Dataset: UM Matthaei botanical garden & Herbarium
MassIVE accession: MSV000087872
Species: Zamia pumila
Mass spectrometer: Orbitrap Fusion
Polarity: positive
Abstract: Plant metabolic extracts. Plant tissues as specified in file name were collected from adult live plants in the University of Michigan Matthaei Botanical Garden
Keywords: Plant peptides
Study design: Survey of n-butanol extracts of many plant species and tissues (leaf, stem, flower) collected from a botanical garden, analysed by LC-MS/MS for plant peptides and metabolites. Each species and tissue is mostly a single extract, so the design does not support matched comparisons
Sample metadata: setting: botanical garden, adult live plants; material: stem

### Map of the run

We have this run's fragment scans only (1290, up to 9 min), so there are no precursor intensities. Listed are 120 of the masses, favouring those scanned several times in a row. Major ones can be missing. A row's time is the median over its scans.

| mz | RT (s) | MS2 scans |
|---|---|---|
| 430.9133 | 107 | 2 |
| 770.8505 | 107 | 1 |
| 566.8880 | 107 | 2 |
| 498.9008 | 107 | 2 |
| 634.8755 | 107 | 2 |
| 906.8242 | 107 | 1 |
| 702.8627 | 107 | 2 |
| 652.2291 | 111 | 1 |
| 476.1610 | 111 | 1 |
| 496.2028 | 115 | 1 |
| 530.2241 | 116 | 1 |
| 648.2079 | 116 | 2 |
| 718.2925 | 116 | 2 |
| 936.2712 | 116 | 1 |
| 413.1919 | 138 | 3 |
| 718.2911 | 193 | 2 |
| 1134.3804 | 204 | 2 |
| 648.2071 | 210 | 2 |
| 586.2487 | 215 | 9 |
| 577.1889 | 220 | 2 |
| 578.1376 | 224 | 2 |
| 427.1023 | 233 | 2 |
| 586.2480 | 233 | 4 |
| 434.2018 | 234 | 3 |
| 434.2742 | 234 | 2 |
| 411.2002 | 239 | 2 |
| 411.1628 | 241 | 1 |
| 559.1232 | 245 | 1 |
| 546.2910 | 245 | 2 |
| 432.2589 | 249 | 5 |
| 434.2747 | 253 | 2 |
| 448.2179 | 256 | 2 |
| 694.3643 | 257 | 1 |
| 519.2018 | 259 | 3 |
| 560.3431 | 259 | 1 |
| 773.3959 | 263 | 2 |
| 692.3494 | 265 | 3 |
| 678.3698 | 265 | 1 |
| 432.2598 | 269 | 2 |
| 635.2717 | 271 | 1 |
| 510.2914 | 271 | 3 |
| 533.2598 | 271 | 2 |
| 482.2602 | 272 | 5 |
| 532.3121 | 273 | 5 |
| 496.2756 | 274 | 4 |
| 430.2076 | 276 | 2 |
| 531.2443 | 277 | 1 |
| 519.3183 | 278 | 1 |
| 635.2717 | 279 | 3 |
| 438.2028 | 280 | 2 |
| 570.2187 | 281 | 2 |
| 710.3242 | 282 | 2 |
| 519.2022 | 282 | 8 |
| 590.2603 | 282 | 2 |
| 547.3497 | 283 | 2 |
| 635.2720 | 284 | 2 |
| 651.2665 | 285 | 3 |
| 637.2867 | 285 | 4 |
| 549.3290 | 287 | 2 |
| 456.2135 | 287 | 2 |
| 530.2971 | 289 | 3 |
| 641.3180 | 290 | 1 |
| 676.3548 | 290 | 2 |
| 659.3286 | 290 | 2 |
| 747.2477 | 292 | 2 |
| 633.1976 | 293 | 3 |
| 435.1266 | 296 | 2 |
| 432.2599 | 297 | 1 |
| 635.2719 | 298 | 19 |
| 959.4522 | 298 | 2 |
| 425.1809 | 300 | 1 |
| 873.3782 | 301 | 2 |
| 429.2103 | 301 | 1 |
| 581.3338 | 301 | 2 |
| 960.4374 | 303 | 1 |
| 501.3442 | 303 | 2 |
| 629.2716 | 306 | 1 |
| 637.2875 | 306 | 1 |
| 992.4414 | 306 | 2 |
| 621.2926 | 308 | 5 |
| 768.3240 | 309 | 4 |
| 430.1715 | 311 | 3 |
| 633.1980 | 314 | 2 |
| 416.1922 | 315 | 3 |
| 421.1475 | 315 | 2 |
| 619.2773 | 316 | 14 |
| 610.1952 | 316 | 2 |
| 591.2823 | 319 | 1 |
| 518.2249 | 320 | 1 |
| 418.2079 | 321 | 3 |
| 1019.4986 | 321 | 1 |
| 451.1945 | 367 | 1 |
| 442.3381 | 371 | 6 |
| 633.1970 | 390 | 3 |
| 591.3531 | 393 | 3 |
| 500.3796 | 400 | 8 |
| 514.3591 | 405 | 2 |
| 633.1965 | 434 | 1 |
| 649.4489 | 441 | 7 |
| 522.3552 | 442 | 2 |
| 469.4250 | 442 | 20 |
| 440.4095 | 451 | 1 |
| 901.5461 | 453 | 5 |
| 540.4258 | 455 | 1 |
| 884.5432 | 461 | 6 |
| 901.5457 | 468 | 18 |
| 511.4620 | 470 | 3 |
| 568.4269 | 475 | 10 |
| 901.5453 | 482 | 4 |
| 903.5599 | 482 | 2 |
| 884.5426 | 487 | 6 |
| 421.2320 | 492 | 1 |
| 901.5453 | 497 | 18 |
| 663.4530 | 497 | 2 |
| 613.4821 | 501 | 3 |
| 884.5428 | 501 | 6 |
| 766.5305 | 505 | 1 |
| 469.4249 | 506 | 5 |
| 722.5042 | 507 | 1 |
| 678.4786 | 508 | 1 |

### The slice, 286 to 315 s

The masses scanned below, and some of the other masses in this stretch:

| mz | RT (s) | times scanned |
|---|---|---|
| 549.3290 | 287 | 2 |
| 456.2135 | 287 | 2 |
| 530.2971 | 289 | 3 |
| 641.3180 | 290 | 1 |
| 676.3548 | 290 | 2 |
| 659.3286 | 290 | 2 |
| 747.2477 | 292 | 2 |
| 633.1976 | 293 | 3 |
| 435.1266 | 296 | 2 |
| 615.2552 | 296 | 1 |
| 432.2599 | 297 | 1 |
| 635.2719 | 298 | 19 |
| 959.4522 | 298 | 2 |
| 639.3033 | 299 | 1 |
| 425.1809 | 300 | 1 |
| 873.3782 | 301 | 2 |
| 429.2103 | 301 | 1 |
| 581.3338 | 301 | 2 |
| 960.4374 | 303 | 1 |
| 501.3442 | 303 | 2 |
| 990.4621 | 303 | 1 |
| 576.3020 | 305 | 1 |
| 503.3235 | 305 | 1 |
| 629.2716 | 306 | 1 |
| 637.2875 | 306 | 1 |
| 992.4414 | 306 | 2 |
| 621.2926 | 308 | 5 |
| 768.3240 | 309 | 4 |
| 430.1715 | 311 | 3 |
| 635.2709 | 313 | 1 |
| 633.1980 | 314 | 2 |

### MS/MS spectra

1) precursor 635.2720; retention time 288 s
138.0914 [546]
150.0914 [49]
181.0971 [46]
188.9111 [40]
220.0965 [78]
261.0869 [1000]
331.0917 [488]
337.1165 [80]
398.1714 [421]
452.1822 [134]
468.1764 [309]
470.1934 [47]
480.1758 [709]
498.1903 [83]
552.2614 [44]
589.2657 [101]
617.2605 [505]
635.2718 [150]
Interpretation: C33H39N4O9+; most likely C33H38N4O9 as [M+H]+. No structure assigned.
Peak assignments: m/z 138.0914 C8H12NO+; m/z 150.0914 C9H12NO+; m/z 181.0971 C9H13N2O2+; m/z 220.0965 C12H14NO3+; m/z 261.0869 C13H13N2O4+; m/z 331.0917 C16H15N2O6+; m/z 398.1714 C21H24N3O5+; m/z 452.1822 C24H26N3O6+; m/z 468.1764 C24H26N3O7+; m/z 470.1934 C24H28N3O7+; m/z 480.1758 C25H26N3O7+; m/z 498.1903 C30H28NO6+; m/z 552.2614 C31H38NO8+ (C2HN3O lost); m/z 589.2657 C32H37N4O7+ (CH2O2 lost); m/z 617.2605 C33H37N4O8+ (H2O lost); m/z 635.2718 C33H39N4O9+ precursor

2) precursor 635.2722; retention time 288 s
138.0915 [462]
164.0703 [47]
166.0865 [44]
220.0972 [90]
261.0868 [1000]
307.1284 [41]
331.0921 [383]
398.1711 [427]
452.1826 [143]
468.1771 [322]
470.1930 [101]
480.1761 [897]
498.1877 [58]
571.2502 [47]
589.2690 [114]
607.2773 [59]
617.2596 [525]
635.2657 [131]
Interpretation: C33H39N4O9+; most likely C33H38N4O9 as [M+H]+. No structure assigned.
Peak assignments: m/z 138.0915 C8H12NO+; m/z 164.0703 C9H10NO2+; m/z 166.0865 C9H12NO2+; m/z 220.0972 C12H14NO3+; m/z 261.0868 C13H13N2O4+; m/z 307.1284 C15H19N2O5+; m/z 331.0921 C16H15N2O6+; m/z 398.1711 C21H24N3O5+; m/z 452.1826 C24H26N3O6+; m/z 468.1771 C24H26N3O7+; m/z 470.1930 C24H28N3O7+; m/z 480.1761 C25H26N3O7+; m/z 498.1877 C25H28N3O8+; m/z 589.2690 C32H37N4O7+ (CH2O2 lost); m/z 607.2773 C32H39N4O8+ (CO lost); m/z 617.2596 C33H37N4O8+ (H2O lost); m/z 635.2657 C33H39N4O9+ precursor

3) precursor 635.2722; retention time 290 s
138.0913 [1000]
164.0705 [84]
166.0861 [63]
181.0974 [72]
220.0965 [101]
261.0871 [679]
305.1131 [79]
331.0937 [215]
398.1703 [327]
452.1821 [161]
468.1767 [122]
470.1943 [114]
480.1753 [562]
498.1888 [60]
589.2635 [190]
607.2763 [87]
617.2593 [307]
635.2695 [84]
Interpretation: C33H39N4O9+; most likely C33H38N4O9 as [M+H]+. No structure assigned.
Peak assignments: m/z 138.0913 C8H12NO+; m/z 164.0705 C9H10NO2+; m/z 166.0861 C9H12NO2+; m/z 181.0974 C9H13N2O2+; m/z 220.0965 C12H14NO3+; m/z 261.0871 C13H13N2O4+; m/z 305.1131 C15H17N2O5+; m/z 331.0937 C16H15N2O6+; m/z 398.1703 C21H24N3O5+; m/z 452.1821 C24H26N3O6+; m/z 468.1767 C24H26N3O7+; m/z 480.1753 C25H26N3O7+; m/z 498.1888 C25H28N3O8+; m/z 589.2635 C32H37N4O7+ (CH2O2 lost); m/z 607.2763 C32H39N4O8+ (CO lost); m/z 617.2593 C33H37N4O8+ (H2O lost); m/z 635.2695 C33H39N4O9+ precursor

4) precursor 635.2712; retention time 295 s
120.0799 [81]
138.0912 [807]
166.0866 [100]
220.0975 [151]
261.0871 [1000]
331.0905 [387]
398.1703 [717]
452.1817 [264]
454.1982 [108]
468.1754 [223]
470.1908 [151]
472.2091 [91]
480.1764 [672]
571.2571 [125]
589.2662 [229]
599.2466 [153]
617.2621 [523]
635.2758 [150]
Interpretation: C33H39N4O9+; most likely C33H38N4O9 as [M+H]+. No structure assigned.
Peak assignments: m/z 120.0799 C8H10N+; m/z 138.0912 C8H12NO+; m/z 166.0866 C9H12NO2+; m/z 220.0975 C12H14NO3+; m/z 261.0871 C13H13N2O4+; m/z 398.1703 C21H24N3O5+; m/z 452.1817 C24H26N3O6+; m/z 454.1982 C24H28N3O6+; m/z 468.1754 C24H26N3O7+; m/z 470.1908 C24H28N3O7+; m/z 472.2091 C24H30N3O7+; m/z 480.1764 C25H26N3O7+; m/z 571.2571 C32H35N4O6+ (CH2O2 + H2O lost); m/z 589.2662 C32H37N4O7+ (CH2O2 lost); m/z 617.2621 C33H37N4O8+ (H2O lost); m/z 635.2758 C33H39N4O9+ precursor

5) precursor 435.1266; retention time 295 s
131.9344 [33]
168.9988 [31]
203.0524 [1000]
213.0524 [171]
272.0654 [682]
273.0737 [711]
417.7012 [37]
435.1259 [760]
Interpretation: Likely Cnidioside B methyl ester, COC(=O)CCc1cc2ccoc2c(OC)c1OC1OC(CO)C(O)C(O)C1O or a close isomer (C19H24O10, [M+Na]+). Class: Organooxygen compounds.
Peak assignments: m/z 203.0524 C6H12NaO6+; m/z 213.0524 C11H10NaO3+; m/z 272.0654 C13H13NaO5+•; m/z 273.0737 C13H14NaO5+; m/z 435.1259 C19H24NaO10+ precursor
Possible structures for C19H24O10 [M+Na]+ (probability): 13% Cnidioside B methyl ester, COC(=O)CCc1cc2ccoc2c(OC)c1OC1OC(CO)C(O)C(O)C1O; 87% something else

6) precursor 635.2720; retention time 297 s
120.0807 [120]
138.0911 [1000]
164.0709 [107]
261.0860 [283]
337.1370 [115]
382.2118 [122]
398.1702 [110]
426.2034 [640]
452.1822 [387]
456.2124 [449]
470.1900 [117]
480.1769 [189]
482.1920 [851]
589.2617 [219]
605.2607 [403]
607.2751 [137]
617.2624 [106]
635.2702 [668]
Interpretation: C33H39N4O9+; most likely C33H38N4O9 as [M+H]+. No structure assigned. Class: Tetrapyrroles and derivatives. A better scan would help confirm this.
Peak assignments: m/z 120.0807 C8H10N+; m/z 138.0911 C8H12NO+; m/z 164.0709 C9H10NO2+; m/z 261.0860 C13H13N2O4+; m/z 382.2118 C22H28N3O3+; m/z 398.1702 C21H24N3O5+; m/z 426.2034 C23H28N3O5+; m/z 452.1822 C24H26N3O6+; m/z 456.2124 C24H30N3O6+; m/z 480.1769 C25H26N3O7+; m/z 482.1920 C25H28N3O7+; m/z 605.2607 C32H37N4O8+ (CH2O lost); m/z 607.2751 C32H39N4O8+ (CO lost); m/z 617.2624 C33H37N4O8+ (H2O lost); m/z 635.2702 C33H39N4O9+ precursor

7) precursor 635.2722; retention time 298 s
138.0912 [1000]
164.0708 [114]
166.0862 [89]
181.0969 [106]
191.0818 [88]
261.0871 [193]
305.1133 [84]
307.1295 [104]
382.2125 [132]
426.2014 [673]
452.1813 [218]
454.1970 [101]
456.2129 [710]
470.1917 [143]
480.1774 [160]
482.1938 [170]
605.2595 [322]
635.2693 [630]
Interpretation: C33H39N4O9+; most likely C33H38N4O9 as [M+H]+. No structure assigned. Class: Tetrapyrroles and derivatives. A better scan would help confirm this.
Peak assignments: m/z 138.0912 C8H12NO+; m/z 164.0708 C9H10NO2+; m/z 166.0862 C9H12NO2+; m/z 181.0969 C9H13N2O2+; m/z 191.0818 C10H11N2O2+; m/z 261.0871 C13H13N2O4+; m/z 305.1133 C15H17N2O5+; m/z 307.1295 C15H19N2O5+; m/z 382.2125 C22H28N3O3+; m/z 426.2014 C23H28N3O5+; m/z 452.1813 C24H26N3O6+; m/z 454.1970 C24H28N3O6+; m/z 456.2129 C24H30N3O6+; m/z 470.1917 C24H28N3O7+; m/z 480.1774 C25H26N3O7+; m/z 482.1938 C25H28N3O7+; m/z 605.2595 C32H37N4O8+ (CH2O lost); m/z 635.2693 C33H39N4O9+ precursor

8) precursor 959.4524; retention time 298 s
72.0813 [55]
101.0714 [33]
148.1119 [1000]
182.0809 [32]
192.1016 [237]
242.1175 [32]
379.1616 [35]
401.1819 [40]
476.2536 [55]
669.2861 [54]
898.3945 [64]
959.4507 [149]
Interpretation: By mass alone: 148.1119 C10H14N+, 72.0813 C4H10N+.

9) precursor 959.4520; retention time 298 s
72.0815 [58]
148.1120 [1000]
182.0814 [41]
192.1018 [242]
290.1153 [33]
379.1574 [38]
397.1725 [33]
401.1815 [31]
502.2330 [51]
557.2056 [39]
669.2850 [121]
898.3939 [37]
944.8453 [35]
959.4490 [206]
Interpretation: By mass alone: 148.1120 C10H14N+, 72.0815 C4H10N+.

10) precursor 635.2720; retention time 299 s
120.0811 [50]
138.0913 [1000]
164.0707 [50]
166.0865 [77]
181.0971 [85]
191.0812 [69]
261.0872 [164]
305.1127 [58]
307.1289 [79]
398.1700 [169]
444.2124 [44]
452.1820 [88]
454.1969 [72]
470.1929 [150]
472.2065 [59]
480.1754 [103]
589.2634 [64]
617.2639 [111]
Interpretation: C33H39N4O9+; most likely C33H38N4O9 as [M+H]+. No structure assigned. Class: Tetrapyrroles and derivatives.
Peak assignments: m/z 120.0811 C8H10N+; m/z 138.0913 C8H12NO+; m/z 164.0707 C9H10NO2+; m/z 166.0865 C9H12NO2+; m/z 181.0971 C9H13N2O2+; m/z 191.0812 C10H11N2O2+; m/z 261.0872 C13H13N2O4+; m/z 305.1127 C15H17N2O5+; m/z 307.1289 C15H19N2O5+; m/z 398.1700 C21H24N3O5+; m/z 444.2124 C23H30N3O6+; m/z 452.1820 C24H26N3O6+; m/z 454.1969 C24H28N3O6+; m/z 470.1929 C24H28N3O7+; m/z 472.2065 C24H30N3O7+; m/z 480.1754 C25H26N3O7+; m/z 589.2634 C32H37N4O7+ (CH2O2 lost); m/z 617.2639 C33H37N4O8+ (H2O lost)

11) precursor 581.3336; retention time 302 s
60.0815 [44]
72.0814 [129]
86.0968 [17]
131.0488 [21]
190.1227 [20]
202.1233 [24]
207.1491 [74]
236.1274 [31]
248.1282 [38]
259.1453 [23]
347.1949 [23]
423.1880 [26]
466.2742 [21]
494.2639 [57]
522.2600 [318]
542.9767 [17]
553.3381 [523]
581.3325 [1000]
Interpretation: Ion formula probably C30H46N4NaO6+. Another ion of the same compound would help confirm this.
Peak assignments: m/z 60.0815 C3H10N+; m/z 72.0814 C4H10N+; m/z 131.0488 C9H7O+; m/z 202.1233 C13H16NO+; m/z 207.1491 C12H19N2O+; m/z 236.1274 C13H18NO3+; m/z 248.1282 C14H18NO3+; m/z 347.1949 C17H28N2NaO4+; m/z 423.1880 C22H28N2NaO5+; m/z 522.2600 C27H37N3NaO6+ (C3H9N lost); m/z 553.3381 C29H46N4NaO5+ (CO lost); m/z 581.3325 C30H46N4NaO6+ precursor

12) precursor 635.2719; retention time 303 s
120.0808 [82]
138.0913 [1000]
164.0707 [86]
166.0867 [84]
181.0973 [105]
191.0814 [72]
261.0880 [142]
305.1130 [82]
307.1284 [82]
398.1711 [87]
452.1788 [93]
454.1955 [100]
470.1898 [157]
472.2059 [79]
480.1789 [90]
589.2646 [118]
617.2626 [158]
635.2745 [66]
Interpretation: C33H39N4O9+; most likely C33H38N4O9 as [M+H]+. No structure assigned. Class: Tetrapyrroles and derivatives.
Peak assignments: m/z 120.0808 C8H10N+; m/z 138.0913 C8H12NO+; m/z 164.0707 C9H10NO2+; m/z 166.0867 C9H12NO2+; m/z 181.0973 C9H13N2O2+; m/z 191.0814 C10H11N2O2+; m/z 261.0880 C13H13N2O4+; m/z 305.1130 C15H17N2O5+; m/z 307.1284 C15H19N2O5+; m/z 398.1711 C21H24N3O5+; m/z 472.2059 C24H30N3O7+; m/z 589.2646 C32H37N4O7+ (CH2O2 lost); m/z 617.2626 C33H37N4O8+ (H2O lost); m/z 635.2745 C33H39N4O9+ precursor

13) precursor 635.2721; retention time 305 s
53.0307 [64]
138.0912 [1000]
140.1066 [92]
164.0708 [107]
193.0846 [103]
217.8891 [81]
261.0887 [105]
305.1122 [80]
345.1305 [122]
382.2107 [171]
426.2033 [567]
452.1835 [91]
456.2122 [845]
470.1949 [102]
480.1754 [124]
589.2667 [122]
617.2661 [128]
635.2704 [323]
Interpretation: C33H39N4O9+; most likely C33H38N4O9 as [M+H]+. No structure assigned. Class: Tetrapyrroles and derivatives. A better scan would help confirm this.
Peak assignments: m/z 138.0912 C8H12NO+; m/z 140.1066 C8H14NO+; m/z 164.0708 C9H10NO2+; m/z 193.0846 C9H11N3O2+•; m/z 261.0887 C16H11N3O+•; m/z 305.1122 C15H17N2O5+; m/z 345.1305 C14H21N2O8+; m/z 382.2107 C19H30N2O6+•; m/z 426.2033 C23H28N3O5+; m/z 456.2122 C24H30N3O6+; m/z 480.1754 C25H26N3O7+; m/z 589.2667 C32H37N4O7+ (CH2O2 lost); m/z 635.2704 C33H39N4O9+ precursor

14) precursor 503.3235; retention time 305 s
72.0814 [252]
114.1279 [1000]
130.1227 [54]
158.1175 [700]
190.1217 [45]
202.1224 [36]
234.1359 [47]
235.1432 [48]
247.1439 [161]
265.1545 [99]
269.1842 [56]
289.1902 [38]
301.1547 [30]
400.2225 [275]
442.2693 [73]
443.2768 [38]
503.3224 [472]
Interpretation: C27H43N4O5+; most likely C27H42N4O5 as [M+H]+. No structure assigned. Class: Carboxylic acids and derivatives.
Peak assignments: m/z 72.0814 C4H10N+; m/z 114.1279 C7H16N+; m/z 130.1227 C7H16NO+; m/z 158.1175 C8H16NO2+; m/z 235.1432 C13H19N2O2+; m/z 247.1439 C14H19N2O2+; m/z 265.1545 C14H21N2O3+; m/z 400.2225 C22H30N3O4+; m/z 442.2693 C25H36N3O4+ (C2H7NO lost); m/z 503.3224 C27H43N4O5+ precursor

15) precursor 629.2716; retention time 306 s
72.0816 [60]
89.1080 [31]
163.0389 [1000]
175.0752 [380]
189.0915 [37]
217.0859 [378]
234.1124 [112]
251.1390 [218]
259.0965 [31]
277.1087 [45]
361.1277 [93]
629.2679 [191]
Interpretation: By mass alone: 72.0816 C4H10N+. Formula candidates: C32H41N2O11+, score 0.09.

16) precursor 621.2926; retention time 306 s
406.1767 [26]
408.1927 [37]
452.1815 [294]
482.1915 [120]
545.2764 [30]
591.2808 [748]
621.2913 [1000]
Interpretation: C32H45O12+; most likely C32H44O12 as [M+H]+. No structure assigned. Class: Steroids and steroid derivatives. A better scan would help confirm this.
Peak assignments: m/z 545.2764 C30H41O9+ (C2H4O3 lost); m/z 591.2808 C31H43O11+ (CH2O lost); m/z 621.2913 C32H45O12+ precursor
Possible structures for C32H44O12 [M+H]+ (probability): 7% Lanceotoxin A, CC(=O)OC12CCC3C(CCC4(C)C(c5ccc(=O)oc5)CCC34O)C1(C=O)CCC(OC(=O)C(O)C(O)C(O)C(C)O)C2; 4% CC(=O)OC1C(O)C(CO)OC(OC2CCC3(C=O)C4CCC5(C)C(c6ccc(=O)oc6)CCC5(O)C4CCC3(O)C2)C1O (in silico); 89% something else

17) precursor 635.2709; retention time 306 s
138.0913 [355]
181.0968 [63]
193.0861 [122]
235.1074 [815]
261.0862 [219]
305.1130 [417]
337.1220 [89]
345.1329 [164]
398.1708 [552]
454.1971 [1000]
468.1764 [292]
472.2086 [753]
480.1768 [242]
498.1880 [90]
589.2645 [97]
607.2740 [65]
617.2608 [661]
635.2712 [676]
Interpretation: Ion formula probably C33H39N4O9+. A better scan would help confirm this.
Peak assignments: m/z 138.0913 C8H12NO+; m/z 181.0968 C9H13N2O2+; m/z 193.0861 C11H13O3+; m/z 235.1074 C12H15N2O3+; m/z 261.0862 C13H13N2O4+; m/z 305.1130 C15H17N2O5+; m/z 337.1220 C24H17O2+; m/z 345.1329 C19H21O6+; m/z 398.1708 C21H24N3O5+; m/z 454.1971 C24H28N3O6+; m/z 468.1764 C24H26N3O7+; m/z 472.2086 C24H30N3O7+; m/z 480.1768 C25H26N3O7+; m/z 498.1880 C25H28N3O8+; m/z 589.2645 C32H37N4O7+ (CH2O2 lost); m/z 607.2740 C32H39N4O8+ (CO lost); m/z 617.2608 C33H37N4O8+ (H2O lost); m/z 635.2712 C33H39N4O9+ precursor

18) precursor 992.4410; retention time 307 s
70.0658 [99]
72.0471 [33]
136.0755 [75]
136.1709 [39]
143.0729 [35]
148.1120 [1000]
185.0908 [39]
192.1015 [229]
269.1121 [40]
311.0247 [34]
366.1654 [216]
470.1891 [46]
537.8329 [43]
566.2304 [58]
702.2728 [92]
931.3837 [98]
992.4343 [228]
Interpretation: By mass alone: 148.1120 C10H14N+, 70.0658 C4H8N+.

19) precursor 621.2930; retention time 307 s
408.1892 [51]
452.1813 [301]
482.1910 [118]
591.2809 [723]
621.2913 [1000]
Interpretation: C32H45O12+; most likely C32H44O12 as [M+H]+. No structure assigned. Class: Steroids and steroid derivatives. A better scan would help confirm this.
Peak assignments: m/z 591.2809 C31H43O11+ (CH2O lost); m/z 621.2913 C32H45O12+ precursor
Possible structures for C32H44O12 [M+H]+ (probability): 7% Lanceotoxin A, CC(=O)OC12CCC3C(CCC4(C)C(c5ccc(=O)oc5)CCC34O)C1(C=O)CCC(OC(=O)C(O)C(O)C(O)C(C)O)C2; 4% CC(=O)OC1C(O)C(CO)OC(OC2CCC3(C=O)C4CCC5(C)C(c6ccc(=O)oc6)CCC5(O)C4CCC3(O)C2)C1O (in silico); 89% something else

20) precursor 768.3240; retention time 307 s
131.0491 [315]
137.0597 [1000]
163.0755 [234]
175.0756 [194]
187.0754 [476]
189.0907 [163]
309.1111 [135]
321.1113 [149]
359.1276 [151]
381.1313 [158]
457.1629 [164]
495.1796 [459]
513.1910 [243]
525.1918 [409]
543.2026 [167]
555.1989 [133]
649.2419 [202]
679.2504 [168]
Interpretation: Tentatively COc1cc(CC2(O)COC(c3cc(OC)c(O)c(-c4cc(CC5(O)COC(c6ccc(O)c(OC)c6)C5CO)cc(OC)c4O)c3)C2CO)ccc1O or a related isomer (C40H46O14, [M+NH4]+).
Peak assignments: m/z 131.0491 C9H7O+; m/z 137.0597 C8H9O2+; m/z 163.0755 C10H11O2+; m/z 175.0756 C11H11O2+; m/z 187.0754 C12H11O2+; m/z 189.0907 C12H13O2+; m/z 309.1111 C19H17O4+; m/z 321.1113 C20H17O4+; m/z 359.1276 C23H19O4+; m/z 457.1629 C28H25O6+; m/z 513.1910 C31H29O7+; m/z 543.2026 C32H31O8+; m/z 649.2419 C39H37O9+

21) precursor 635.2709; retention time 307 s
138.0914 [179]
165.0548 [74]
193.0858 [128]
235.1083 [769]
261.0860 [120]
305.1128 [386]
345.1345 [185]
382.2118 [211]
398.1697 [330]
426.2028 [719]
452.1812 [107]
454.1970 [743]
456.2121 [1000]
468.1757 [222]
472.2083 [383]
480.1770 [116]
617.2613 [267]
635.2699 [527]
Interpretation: Ion formula probably C33H39N4O9+. A better scan would help confirm this.
Peak assignments: m/z 138.0914 C8H12NO+; m/z 165.0548 C9H9O3+; m/z 193.0858 C11H13O3+; m/z 235.1083 C12H15N2O3+; m/z 261.0860 C13H13N2O4+; m/z 305.1128 C15H17N2O5+; m/z 382.2118 C22H28N3O3+; m/z 398.1697 C21H24N3O5+; m/z 426.2028 C23H28N3O5+; m/z 452.1812 C24H26N3O6+; m/z 454.1970 C24H28N3O6+; m/z 456.2121 C24H30N3O6+; m/z 468.1757 C24H26N3O7+; m/z 472.2083 C24H30N3O7+; m/z 480.1770 C25H26N3O7+; m/z 617.2613 C33H37N4O8+ (H2O lost); m/z 635.2699 C33H39N4O9+ precursor

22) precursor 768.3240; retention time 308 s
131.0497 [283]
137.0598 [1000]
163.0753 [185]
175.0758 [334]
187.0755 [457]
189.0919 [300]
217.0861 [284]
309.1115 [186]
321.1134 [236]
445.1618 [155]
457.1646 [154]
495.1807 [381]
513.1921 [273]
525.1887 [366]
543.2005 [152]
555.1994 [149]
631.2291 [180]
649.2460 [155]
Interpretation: Tentatively COc1cc(CC2(O)COC(c3cc(OC)c(O)c(-c4cc(CC5(O)COC(c6ccc(O)c(OC)c6)C5CO)cc(OC)c4O)c3)C2CO)ccc1O or a related isomer (C40H46O14, [M+NH4]+).
Peak assignments: m/z 131.0497 C9H7O+; m/z 137.0598 C8H9O2+; m/z 163.0753 C10H11O2+; m/z 175.0758 C11H11O2+; m/z 187.0755 C12H11O2+; m/z 189.0919 C12H13O2+; m/z 217.0861 C13H13O3+; m/z 309.1115 C19H17O4+; m/z 321.1134 C20H17O4+; m/z 457.1646 C28H25O6+; m/z 513.1921 C31H29O7+; m/z 543.2005 C32H31O8+; m/z 631.2291 C31H37NO13+•; m/z 649.2460 C39H37O9+

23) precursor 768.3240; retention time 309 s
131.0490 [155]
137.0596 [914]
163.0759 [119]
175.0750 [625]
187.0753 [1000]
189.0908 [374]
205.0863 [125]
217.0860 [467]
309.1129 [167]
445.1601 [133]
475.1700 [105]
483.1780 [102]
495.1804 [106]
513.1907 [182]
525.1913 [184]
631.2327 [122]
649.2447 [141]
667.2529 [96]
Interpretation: Tentatively COc1cc(CC2(O)COC(c3cc(OC)c(O)c(-c4cc(CC5(O)COC(c6ccc(O)c(OC)c6)C5CO)cc(OC)c4O)c3)C2CO)ccc1O or a related isomer (C40H46O14, [M+NH4]+).
Peak assignments: m/z 131.0490 C9H7O+; m/z 137.0596 C8H9O2+; m/z 163.0759 C10H11O2+; m/z 175.0750 C11H11O2+; m/z 187.0753 C12H11O2+; m/z 189.0908 C12H13O2+; m/z 205.0863 C12H13O3+; m/z 217.0860 C13H13O3+; m/z 309.1129 C19H17O4+; m/z 445.1601 C19H27NO11+•; m/z 475.1700 C20H29NO12+•; m/z 513.1907 C31H29O7+; m/z 649.2447 C39H37O9+; m/z 667.2529 C39H39O10+

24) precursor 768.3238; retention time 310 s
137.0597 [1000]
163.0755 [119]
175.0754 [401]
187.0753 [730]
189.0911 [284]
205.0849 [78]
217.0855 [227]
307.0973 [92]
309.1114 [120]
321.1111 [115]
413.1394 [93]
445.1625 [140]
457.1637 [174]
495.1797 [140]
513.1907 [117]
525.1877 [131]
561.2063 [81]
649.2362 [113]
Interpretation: Tentatively COc1cc(CC2(O)COC(c3cc(OC)c(O)c(-c4cc(CC5(O)COC(c6ccc(O)c(OC)c6)C5CO)cc(OC)c4O)c3)C2CO)ccc1O or a related isomer (C40H46O14, [M+NH4]+).
Peak assignments: m/z 137.0597 C8H9O2+; m/z 163.0755 C10H11O2+; m/z 175.0754 C11H11O2+; m/z 187.0753 C12H11O2+; m/z 189.0911 C12H13O2+; m/z 217.0855 C13H13O3+; m/z 307.0973 C19H15O4+; m/z 309.1114 C19H17O4+; m/z 321.1111 C20H17O4+; m/z 413.1394 C26H21O5+; m/z 457.1637 C28H25O6+; m/z 513.1907 C31H29O7+; m/z 649.2362 C31H39NO14+•

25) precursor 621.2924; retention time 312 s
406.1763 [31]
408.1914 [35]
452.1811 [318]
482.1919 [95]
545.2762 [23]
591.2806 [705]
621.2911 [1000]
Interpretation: Ion formula probably C32H45O12+. A better scan would help confirm this.
Peak assignments: m/z 591.2806 C31H43O11+ (CH2O lost); m/z 621.2911 C32H45O12+ precursor

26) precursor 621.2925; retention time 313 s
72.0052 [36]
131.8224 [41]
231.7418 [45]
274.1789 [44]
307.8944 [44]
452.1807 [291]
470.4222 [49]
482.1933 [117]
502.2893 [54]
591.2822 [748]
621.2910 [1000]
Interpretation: Ion formula probably C32H45O12+. A better scan would help confirm this.
Peak assignments: m/z 591.2822 C31H43O11+ (CH2O lost); m/z 621.2910 C32H45O12+ precursor

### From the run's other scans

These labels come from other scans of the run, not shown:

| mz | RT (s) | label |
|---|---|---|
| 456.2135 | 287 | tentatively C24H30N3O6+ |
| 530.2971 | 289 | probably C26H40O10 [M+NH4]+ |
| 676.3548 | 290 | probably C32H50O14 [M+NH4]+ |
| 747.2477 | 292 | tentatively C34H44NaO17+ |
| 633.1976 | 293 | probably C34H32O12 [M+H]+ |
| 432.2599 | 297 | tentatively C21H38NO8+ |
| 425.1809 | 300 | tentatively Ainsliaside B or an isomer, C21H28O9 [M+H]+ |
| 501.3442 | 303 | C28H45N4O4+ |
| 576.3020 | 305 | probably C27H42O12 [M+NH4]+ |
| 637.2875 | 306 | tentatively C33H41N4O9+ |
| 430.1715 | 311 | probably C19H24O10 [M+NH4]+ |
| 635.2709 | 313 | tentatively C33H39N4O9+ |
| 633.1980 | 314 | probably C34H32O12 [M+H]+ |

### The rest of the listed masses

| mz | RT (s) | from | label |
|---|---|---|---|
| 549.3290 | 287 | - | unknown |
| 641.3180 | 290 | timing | probably [M+H-H2O]+ of the molecule that gives 676.3548 (C32H50O14) |
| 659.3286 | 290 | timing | probably [M+H]+ of the molecule that gives 676.3548 (C32H50O14) |
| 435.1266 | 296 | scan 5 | likely Cnidioside B methyl ester or an isomer, C19H24O10 [M+Na]+ |
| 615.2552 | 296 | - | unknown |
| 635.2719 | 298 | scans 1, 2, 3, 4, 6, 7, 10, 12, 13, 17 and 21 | probably C33H38N4O9 [M+H]+ |
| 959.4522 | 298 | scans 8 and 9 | unknown |
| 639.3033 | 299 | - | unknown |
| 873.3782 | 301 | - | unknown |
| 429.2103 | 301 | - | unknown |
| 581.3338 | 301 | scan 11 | tentatively C30H46N4NaO6+ |
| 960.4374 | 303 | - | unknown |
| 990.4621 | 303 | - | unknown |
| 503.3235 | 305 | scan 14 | probably C27H42N4O5 [M+H]+ |
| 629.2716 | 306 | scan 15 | unknown |
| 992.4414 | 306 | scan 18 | unknown |
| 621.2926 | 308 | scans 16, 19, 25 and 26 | probably C32H44O12 [M+H]+ |
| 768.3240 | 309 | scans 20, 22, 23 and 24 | tentatively COc1cc(CC2(O)COC(c3cc(OC)c(O)c(-c4cc(CC5(O)COC(c6ccc(O)c(OC)c6)C5CO)cc(OC)c4O)c3)C2CO)ccc1O or an isomer, C40H46O14 [M+NH4]+ |

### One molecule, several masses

- At 290 s, 3 masses probably come from one molecule, C32H50O14: 676.3548 [M+NH4]+, 659.3286 [M+H]+ and 641.3180 [M+H-H2O]+.